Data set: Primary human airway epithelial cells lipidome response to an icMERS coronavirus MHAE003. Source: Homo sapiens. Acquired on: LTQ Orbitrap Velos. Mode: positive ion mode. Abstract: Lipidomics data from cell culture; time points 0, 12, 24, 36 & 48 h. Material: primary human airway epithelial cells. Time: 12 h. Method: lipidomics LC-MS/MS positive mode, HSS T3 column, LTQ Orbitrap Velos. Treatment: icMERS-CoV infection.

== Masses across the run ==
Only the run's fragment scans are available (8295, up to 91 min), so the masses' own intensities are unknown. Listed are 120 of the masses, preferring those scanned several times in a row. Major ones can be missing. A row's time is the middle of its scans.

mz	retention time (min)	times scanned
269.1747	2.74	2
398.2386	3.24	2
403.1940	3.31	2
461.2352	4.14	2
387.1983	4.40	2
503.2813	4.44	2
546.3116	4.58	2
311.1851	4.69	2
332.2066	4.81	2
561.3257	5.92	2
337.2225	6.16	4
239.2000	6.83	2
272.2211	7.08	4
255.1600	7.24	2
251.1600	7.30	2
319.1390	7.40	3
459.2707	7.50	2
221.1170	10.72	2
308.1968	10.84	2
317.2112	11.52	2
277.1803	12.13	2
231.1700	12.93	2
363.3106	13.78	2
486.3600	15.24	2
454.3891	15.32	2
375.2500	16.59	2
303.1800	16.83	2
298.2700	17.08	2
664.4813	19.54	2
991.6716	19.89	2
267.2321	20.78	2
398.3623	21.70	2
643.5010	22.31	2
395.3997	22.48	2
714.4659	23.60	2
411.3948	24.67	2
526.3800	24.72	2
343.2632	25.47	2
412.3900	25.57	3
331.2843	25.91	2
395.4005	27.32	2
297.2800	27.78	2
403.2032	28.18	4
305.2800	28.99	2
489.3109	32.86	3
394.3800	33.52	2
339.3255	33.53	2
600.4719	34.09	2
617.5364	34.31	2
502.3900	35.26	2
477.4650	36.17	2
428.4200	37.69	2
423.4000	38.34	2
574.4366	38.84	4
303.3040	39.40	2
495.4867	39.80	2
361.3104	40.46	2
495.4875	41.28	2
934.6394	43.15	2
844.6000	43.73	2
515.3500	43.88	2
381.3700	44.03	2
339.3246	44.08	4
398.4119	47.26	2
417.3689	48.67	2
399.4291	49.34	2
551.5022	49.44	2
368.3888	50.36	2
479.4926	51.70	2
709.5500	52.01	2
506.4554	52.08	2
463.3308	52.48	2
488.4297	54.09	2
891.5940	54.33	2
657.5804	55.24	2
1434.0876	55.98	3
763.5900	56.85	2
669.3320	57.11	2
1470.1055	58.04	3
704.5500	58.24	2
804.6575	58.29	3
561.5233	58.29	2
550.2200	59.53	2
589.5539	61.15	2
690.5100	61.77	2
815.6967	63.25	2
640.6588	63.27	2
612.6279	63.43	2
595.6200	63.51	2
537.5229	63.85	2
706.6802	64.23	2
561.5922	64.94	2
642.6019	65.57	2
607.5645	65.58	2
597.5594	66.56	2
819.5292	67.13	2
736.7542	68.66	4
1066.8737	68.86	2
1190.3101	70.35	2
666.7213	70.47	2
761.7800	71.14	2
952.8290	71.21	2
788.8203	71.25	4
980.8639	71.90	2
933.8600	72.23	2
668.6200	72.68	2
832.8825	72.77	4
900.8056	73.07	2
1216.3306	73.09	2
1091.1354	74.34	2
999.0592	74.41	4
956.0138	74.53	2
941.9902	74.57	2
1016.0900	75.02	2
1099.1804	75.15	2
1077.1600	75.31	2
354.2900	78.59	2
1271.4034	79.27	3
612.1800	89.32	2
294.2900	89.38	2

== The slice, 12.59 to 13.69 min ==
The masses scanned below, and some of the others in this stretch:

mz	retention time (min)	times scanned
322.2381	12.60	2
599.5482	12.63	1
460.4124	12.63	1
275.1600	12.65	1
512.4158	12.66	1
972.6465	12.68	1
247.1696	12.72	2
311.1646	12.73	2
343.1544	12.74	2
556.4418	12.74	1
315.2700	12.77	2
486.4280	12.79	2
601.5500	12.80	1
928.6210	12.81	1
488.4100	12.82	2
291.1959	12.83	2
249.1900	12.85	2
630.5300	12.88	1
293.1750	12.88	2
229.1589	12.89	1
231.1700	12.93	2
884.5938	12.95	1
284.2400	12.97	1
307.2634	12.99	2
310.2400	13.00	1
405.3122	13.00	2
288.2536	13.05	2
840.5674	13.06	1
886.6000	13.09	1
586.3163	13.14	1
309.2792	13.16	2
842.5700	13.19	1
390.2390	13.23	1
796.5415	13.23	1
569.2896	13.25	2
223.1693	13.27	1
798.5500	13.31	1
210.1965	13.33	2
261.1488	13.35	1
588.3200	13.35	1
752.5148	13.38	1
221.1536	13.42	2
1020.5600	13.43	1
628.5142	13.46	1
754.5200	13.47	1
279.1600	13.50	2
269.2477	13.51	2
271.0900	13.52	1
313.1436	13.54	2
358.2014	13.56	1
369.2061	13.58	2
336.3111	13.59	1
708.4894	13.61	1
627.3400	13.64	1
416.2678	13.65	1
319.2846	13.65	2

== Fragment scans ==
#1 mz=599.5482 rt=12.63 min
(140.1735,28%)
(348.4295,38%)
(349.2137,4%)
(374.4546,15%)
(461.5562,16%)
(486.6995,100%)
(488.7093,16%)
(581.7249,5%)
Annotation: Composition C35H67N8+; not identified further. This scan alone may not settle the call.

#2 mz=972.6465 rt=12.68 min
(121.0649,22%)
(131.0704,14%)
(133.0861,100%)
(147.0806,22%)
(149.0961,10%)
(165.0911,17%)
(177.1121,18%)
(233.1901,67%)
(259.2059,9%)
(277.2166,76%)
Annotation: C48H94NO18+; most likely C48H90O18 as [M+NH4]+. No structure assigned.
Peak formulas, by exact mass: 277.2166 = C18H29O2+; 259.2059 = C18H27O+; 233.1901 = C16H25O+; 177.1121 = C8H17O4+; 165.0911 = C10H13O2+; 149.0961 = C10H13O+; 147.0806 = C10H11O+; 133.0861 = C6H13O3+; 131.0704 = C6H11O3+; 121.0649 = C8H9O+
Chance of each structure for C48H90O18 [M+NH4]+: CC(C)(C)CC(C)(C)c1ccc(OCCOCCOCCOCCOCCOCCOCCOCCOCCOCCOCCOCCOCCOCCOCCOCCOCCO)cc1 (20%); CCCCCCCCc1ccc(OCCOCCOCCOCCOCCOCCOCCOCCOCCOCCOCCOCCOCCOCCOCCOCCOCCO)cc1 (18%); not listed (62%)

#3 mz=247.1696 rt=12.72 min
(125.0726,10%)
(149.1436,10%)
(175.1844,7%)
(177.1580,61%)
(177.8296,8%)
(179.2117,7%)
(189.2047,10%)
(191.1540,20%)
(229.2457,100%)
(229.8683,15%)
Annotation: Composition C16H23O2+; not identified further. This scan alone may not settle the call. Some main peaks are unassigned, so the spectrum may be mixed.

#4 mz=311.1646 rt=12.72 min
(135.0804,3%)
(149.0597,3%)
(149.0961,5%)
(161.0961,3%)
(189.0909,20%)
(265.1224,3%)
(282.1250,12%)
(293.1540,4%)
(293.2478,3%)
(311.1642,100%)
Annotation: Composition C20H23O3+; not identified further.
Peak formulas, by exact mass: 311.1642 = C20H23O3+ precursor; 293.1540 = C20H21O2+; 282.1250 = C18H18O3+•; 265.1224 = C18H17O2+; 189.0909 = C12H13O2+; 161.0961 = C11H13O+; 149.0961 = C10H13O+; 149.0597 = C9H9O2+; 135.0804 = C9H11O+

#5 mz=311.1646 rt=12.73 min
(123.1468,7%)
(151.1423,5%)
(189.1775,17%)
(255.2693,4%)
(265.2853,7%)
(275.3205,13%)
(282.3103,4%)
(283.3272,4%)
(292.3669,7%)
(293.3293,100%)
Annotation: Composition C20H23O3+; not identified further. This scan alone may not settle the call. Some main peaks are unassigned, so the spectrum may be mixed.

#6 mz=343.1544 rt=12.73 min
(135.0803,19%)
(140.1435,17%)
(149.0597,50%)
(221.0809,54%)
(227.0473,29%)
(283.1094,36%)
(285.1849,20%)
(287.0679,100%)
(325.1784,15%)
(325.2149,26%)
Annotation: Reads as metal adduct ion.

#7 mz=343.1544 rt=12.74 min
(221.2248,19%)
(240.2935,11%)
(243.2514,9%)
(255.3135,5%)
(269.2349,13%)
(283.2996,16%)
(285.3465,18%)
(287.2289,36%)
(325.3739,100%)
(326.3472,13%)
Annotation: Tentative composition C20H23O5+. This scan alone may not settle the call. Some main peaks are unassigned, so the spectrum may be mixed.

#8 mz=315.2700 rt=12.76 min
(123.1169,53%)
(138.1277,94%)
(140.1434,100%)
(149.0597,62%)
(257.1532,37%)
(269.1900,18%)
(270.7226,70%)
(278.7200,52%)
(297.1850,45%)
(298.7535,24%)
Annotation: Low-mass fragments fit 123.1169 C9H15+. No confident formula. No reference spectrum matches.

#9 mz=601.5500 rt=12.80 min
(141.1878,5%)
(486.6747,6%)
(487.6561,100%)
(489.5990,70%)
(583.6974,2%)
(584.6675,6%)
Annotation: Reads as inorganic or metal-containing ion. This scan alone may not settle the call.

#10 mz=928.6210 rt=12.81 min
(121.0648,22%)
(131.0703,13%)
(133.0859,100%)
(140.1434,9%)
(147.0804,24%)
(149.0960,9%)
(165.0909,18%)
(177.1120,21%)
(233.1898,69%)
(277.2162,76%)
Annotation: C46H90NO17+; most likely C46H86O17 as [M+NH4]+. No structure assigned.
Peak formulas, by exact mass: 277.2162 = C18H29O2+; 233.1898 = C16H25O+; 177.1120 = C8H17O4+; 165.0909 = C10H13O2+; 149.0960 = C10H13O+; 147.0804 = C10H11O+; 133.0859 = C6H13O3+; 131.0703 = C6H11O3+; 121.0648 = C8H9O+
Chance of each structure for C46H86O17 [M+NH4]+: CC(C)(C)CC(C)(C)c1ccc(OCCOCCOCCOCCOCCOCCOCCOCCOCCOCCOCCOCCOCCOCCOCCOCCO)cc1 (27%); CCCCCCCCc1ccc(OCCOCCOCCOCCOCCOCCOCCOCCOCCOCCOCCOCCOCCOCCOCCOCCO)cc1 (13%); not listed (60%)

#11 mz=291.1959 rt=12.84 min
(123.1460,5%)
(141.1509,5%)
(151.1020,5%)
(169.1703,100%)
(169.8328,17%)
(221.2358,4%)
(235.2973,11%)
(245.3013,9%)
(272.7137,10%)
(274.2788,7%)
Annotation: Composition C18H27O3+; not identified further. This scan alone may not settle the call. Some main peaks are unassigned, so the spectrum may be mixed.

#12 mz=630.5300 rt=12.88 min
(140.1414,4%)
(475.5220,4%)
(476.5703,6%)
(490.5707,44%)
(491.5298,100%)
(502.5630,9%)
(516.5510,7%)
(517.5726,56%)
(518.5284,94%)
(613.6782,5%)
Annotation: Reads as inorganic or metal-containing ion.

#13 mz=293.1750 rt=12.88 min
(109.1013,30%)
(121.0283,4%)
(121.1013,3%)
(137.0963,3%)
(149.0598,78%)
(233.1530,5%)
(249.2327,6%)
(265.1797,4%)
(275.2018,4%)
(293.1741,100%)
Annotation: Composition C17H25O4+; not identified further.
Peak formulas, by exact mass: 293.1741 = C17H25O4+ precursor; 265.1797 = C16H25O3+; 233.1530 = C15H21O2+; 149.0598 = C9H9O2+; 137.0963 = C9H13O+; 121.0283 = C7H5O2+; 109.1013 = C8H13+

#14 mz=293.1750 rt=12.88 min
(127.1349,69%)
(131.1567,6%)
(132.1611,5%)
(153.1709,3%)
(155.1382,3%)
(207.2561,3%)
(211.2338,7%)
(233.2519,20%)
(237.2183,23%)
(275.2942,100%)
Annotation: Tentative composition C17H25O4+. This scan alone may not settle the call. Some main peaks are unassigned, so the spectrum may be mixed.

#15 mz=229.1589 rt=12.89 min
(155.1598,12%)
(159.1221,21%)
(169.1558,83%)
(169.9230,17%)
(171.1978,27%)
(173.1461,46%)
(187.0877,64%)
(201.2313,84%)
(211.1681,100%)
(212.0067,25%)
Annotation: Composition C16H21O+; not identified further. This scan alone may not settle the call. Some main peaks are unassigned, so the spectrum may be mixed.

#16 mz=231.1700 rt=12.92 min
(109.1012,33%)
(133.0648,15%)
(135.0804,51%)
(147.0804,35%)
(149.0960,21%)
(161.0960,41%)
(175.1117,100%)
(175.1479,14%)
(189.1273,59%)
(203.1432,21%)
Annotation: Low-mass fragments fit 109.1012 C8H13+. No confident formula. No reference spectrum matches.

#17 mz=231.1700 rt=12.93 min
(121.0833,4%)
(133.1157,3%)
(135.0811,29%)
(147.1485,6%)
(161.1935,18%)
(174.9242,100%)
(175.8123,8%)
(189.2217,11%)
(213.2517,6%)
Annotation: Low-mass fragments fit 147.1485 C7H19N2O+. No confident formula. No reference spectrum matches.

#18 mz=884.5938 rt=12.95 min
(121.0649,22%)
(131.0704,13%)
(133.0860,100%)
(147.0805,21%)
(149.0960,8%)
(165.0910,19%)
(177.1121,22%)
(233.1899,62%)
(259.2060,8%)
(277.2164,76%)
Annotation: C44H86NO16+; most likely C44H82O16 as [M+NH4]+. No structure assigned.
Peak formulas, by exact mass: 277.2164 = C18H29O2+; 259.2060 = C18H27O+; 233.1899 = C16H25O+; 177.1121 = C8H17O4+; 165.0910 = C10H13O2+; 149.0960 = C10H13O+; 147.0805 = C10H11O+; 133.0860 = C6H13O3+; 131.0704 = C6H11O3+; 121.0649 = C8H9O+
Chance of each structure for C44H82O16 [M+NH4]+: CC(C)(C)CC(C)(C)c1ccc(OCCOCCOCCOCCOCCOCCOCCOCCOCCOCCOCCOCCOCCOCCOCCO)cc1 (42%); CCCCCCCCc1ccc(OCCOCCOCCOCCOCCOCCOCCOCCOCCOCCOCCOCCOCCOCCOCCO)cc1 (12%); not listed (46%)

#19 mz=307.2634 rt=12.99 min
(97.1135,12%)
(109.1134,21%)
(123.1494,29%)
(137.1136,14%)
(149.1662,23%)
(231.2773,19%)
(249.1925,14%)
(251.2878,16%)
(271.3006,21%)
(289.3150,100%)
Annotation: Composition C20H35O2+; not identified further. This scan alone may not settle the call. Some main peaks are unassigned, so the spectrum may be mixed.

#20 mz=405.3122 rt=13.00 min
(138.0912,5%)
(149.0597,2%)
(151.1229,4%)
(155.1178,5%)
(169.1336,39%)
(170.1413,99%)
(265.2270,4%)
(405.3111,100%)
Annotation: Tentative formulas, best first: C24H41N2O3+, score 0.49. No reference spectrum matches.

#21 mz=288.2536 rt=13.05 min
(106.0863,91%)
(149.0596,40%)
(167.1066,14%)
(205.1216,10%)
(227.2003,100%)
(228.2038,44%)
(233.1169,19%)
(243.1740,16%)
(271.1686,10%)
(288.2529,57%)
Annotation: [M+H]+ of C16H33NO3; a weak lead is Lauryl diethanolamide, CCCCCCCCCCCC(=O)N(CCO)CCO or something close to it. Likely class: Fatty Acyls.
Peak formulas, by exact mass: 288.2529 = C16H34NO3+ precursor; 227.2003 = C14H27O2+; 106.0863 = C4H12NO2+

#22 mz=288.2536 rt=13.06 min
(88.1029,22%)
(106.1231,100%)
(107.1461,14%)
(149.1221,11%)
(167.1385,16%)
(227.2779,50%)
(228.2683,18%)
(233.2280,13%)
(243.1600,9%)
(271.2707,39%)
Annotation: Tentative composition C16H34NO3+. Some main peaks are unassigned, so the spectrum may be mixed.

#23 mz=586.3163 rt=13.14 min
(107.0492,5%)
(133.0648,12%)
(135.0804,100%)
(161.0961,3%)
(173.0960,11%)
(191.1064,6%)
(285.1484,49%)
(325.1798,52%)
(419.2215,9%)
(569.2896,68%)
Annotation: [M+NH4]+ of C36H40O6; a weak lead is CC(C)(c1ccc(O)cc1)c1ccc(OCC(O)COc2ccc(C(C)(C)c3ccc(OCC4CO4)cc3)cc2)cc1 or something close to it. Likely class: Benzene and substituted derivatives.
Peak formulas, by exact mass: 569.2896 = C36H41O6+; 419.2215 = C27H31O4+; 325.1798 = C21H25O3+; 285.1484 = C18H21O3+; 191.1064 = C12H15O2+; 173.0960 = C12H13O+; 135.0804 = C9H11O+; 133.0648 = C9H9O+; 107.0492 = C7H7O+
Chance of each structure for C36H40O6 [M+NH4]+: CC(C)(c1ccc(O)cc1)c1ccc(OCC(O)COc2ccc(C(C)(C)c3ccc(OCC4CO4)cc3)cc2)cc1 (39%); CC1(C)c2ccc(cc2)OCC(O)COc2ccc(cc2)C(C)(C)c2ccc(cc2)OCC(O)COc2ccc1cc2 (32%); not listed (29%)

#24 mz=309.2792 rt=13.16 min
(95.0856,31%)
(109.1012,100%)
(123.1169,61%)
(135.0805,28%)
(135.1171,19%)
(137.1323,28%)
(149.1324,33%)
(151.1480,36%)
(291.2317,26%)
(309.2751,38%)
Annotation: C20H37O2+; most likely C20H36O2 as [M+H]+. No structure assigned.
Peak formulas, by exact mass: 151.1480 = C11H19+; 149.1324 = C11H17+; 137.1323 = C10H17+; 135.1171 = C10H15+; 135.0805 = C9H11O+; 123.1169 = C9H15+; 109.1012 = C8H13+; 95.0856 = C7H11+

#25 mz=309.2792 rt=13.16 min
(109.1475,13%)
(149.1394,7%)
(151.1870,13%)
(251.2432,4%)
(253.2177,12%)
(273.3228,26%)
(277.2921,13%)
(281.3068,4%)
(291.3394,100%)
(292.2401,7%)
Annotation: Composition C20H37O2+; not identified further. This scan alone may not settle the call. Some main peaks are unassigned, so the spectrum may be mixed.

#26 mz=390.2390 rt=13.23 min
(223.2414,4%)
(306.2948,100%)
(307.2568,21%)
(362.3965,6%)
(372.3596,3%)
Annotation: Tentative composition C21H32N3O4+. This scan alone may not settle the call. Some main peaks are unassigned, so the spectrum may be mixed.

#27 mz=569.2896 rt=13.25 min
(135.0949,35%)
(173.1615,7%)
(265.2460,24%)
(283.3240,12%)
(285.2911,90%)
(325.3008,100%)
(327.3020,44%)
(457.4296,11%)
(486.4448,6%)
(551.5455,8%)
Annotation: Tentative composition C36H41O6+. This scan alone may not settle the call. Some main peaks are unassigned, so the spectrum may be mixed.

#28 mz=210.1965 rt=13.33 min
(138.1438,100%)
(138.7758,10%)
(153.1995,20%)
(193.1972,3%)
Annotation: Composition C12H24N3+; not identified further. This scan alone may not settle the call. Some main peaks are unassigned, so the spectrum may be mixed.

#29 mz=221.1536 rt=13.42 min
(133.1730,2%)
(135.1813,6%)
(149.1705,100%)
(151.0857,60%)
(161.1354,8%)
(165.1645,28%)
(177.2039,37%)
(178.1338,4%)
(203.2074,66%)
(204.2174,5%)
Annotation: Composition C14H21O2+; not identified further. This scan alone may not settle the call. Some main peaks are unassigned, so the spectrum may be mixed.

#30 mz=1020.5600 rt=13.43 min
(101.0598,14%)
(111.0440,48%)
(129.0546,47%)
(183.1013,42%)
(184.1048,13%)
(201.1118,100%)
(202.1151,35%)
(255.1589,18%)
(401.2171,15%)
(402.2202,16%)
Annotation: Tentative composition C50H84NO20+. The selected precursor is its M+2 isotope peak.

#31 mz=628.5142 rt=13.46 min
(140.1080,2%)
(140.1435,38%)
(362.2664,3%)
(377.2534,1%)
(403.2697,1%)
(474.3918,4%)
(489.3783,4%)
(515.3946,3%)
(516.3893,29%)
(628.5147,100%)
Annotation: Tentative formulas, best first: C36H70NO7+, score 0.64. Assuming C36H70NO7+: assigned product ions: 516.3893 C28H54NO7+, 515.3946 C29H55O7+, 489.3783 C27H53O7+, 140.1435 C9H18N+, 140.1080 C8H14NO+. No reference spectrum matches.

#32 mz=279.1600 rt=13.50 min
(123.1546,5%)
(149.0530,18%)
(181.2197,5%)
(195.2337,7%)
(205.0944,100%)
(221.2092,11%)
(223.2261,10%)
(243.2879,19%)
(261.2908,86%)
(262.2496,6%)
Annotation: Tentative composition C16H23O4+. This scan alone may not settle the call. Some main peaks are unassigned, so the spectrum may be mixed.

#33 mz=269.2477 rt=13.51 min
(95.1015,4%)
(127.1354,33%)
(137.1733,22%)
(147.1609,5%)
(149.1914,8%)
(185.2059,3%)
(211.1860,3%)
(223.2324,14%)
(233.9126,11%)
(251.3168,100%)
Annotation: Composition C17H33O2+; not identified further. This scan alone may not settle the call. Some main peaks are unassigned, so the spectrum may be mixed.

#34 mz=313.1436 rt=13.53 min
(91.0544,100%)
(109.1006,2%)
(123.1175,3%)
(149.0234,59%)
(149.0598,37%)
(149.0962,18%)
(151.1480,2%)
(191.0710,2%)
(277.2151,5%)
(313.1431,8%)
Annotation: [M+H]+ of C19H20O4; probably Benzyl butyl phthalate, CCCCOC(=O)c1ccccc1C(=O)OCc1ccccc1 or a near isomer. Likely class: Benzene and substituted derivatives.
Peak formulas, by exact mass: 313.1431 = C19H21O4+ precursor; 149.0962 = C10H13O+; 149.0598 = C9H9O2+; 149.0234 = C8H5O3+; 91.0544 = C7H7+

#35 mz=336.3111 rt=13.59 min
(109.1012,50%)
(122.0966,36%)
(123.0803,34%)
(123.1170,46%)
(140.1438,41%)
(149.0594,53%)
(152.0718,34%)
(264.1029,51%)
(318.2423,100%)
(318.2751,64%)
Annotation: Low-mass fragments fit 123.1170 C9H15+, 122.0966 C8H12N+, 109.1012 C8H13+. No confident formula. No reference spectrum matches.

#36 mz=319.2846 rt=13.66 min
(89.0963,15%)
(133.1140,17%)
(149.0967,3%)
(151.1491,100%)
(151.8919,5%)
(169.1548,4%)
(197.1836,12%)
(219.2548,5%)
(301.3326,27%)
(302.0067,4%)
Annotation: C18H39O4+; most likely C18H38O4 as [M+H]+. No structure assigned. Likely class: Organooxygen compounds. This scan alone may not settle the call.
Peak formulas, by exact mass: 151.1491 = C11H19+; 89.0963 = C5H13O+

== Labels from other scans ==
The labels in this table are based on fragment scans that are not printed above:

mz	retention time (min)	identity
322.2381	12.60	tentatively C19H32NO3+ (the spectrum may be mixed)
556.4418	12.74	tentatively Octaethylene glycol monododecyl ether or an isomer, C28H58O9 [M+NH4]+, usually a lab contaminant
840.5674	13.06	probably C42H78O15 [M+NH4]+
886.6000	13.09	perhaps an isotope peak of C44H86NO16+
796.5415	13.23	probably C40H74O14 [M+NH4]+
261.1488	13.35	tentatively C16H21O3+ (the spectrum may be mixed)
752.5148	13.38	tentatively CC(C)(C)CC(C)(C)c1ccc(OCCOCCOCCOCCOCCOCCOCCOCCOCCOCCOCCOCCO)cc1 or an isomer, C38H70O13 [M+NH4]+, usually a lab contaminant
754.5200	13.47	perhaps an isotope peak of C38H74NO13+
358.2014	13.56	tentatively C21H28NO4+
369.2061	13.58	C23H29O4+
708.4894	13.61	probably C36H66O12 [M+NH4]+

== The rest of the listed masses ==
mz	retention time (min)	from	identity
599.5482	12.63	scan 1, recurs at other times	probably C35H67N8+ (perhaps background, or a peak's tail)
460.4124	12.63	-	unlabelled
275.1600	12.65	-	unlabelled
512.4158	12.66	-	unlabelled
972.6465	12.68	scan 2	probably C48H90O18 [M+NH4]+
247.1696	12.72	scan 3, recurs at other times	probably C16H23O2+ (the spectrum may be mixed) (perhaps background, or a peak's tail)
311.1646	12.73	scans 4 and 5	C20H23O3+
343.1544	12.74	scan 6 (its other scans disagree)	probably a metal adduct ion
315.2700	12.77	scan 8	unlabelled
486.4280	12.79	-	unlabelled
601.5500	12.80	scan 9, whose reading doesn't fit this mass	unlabelled
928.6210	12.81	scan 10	probably C46H86O17 [M+NH4]+
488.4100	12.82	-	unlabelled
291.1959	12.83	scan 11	probably C18H27O3+ (the spectrum may be mixed)
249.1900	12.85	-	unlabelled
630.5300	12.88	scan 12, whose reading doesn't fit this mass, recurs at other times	unlabelled (perhaps background, or a peak's tail)
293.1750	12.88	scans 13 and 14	C17H25O4+
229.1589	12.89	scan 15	probably C16H21O+ (the spectrum may be mixed)
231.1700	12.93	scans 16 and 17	unlabelled
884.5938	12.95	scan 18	probably C44H82O16 [M+NH4]+
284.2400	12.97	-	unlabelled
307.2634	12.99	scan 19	probably C20H35O2+ (the spectrum may be mixed)
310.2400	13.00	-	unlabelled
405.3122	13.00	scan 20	unlabelled
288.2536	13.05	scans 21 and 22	tentatively Lauryl diethanolamide or an isomer, C16H33NO3 [M+H]+, usually a lab contaminant
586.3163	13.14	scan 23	tentatively CC(C)(c1ccc(O)cc1)c1ccc(OCC(O)COc2ccc(C(C)(C)c3ccc(OCC4CO4)cc3)cc2)cc1 or an isomer, C36H40O6 [M+NH4]+, usually a lab contaminant
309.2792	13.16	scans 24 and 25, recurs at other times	probably C20H36O2 [M+H]+ (perhaps background, or a peak's tail)
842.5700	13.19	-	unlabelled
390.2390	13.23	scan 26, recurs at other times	tentatively C21H32N3O4+ (the spectrum may be mixed) (perhaps background, or a peak's tail)
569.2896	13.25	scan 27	tentatively C36H41O6+ (the spectrum may be mixed)
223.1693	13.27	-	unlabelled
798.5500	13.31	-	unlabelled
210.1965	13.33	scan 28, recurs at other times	probably C12H24N3+ (the spectrum may be mixed) (perhaps background, or a peak's tail)
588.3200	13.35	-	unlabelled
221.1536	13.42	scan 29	probably C14H21O2+ (the spectrum may be mixed)
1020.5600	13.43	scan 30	perhaps an isotope peak of C50H84NO20+
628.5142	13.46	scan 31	unlabelled
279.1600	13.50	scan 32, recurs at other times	tentatively C16H23O4+ (the spectrum may be mixed) (perhaps background, or a peak's tail)
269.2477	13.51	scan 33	probably C17H33O2+ (the spectrum may be mixed)
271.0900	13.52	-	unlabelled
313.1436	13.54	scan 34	likely Benzyl butyl phthalate or an isomer, C19H20O4 [M+H]+, usually a lab contaminant
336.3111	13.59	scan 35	unlabelled
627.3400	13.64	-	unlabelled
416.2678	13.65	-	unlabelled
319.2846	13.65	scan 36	probably C18H38O4 [M+H]+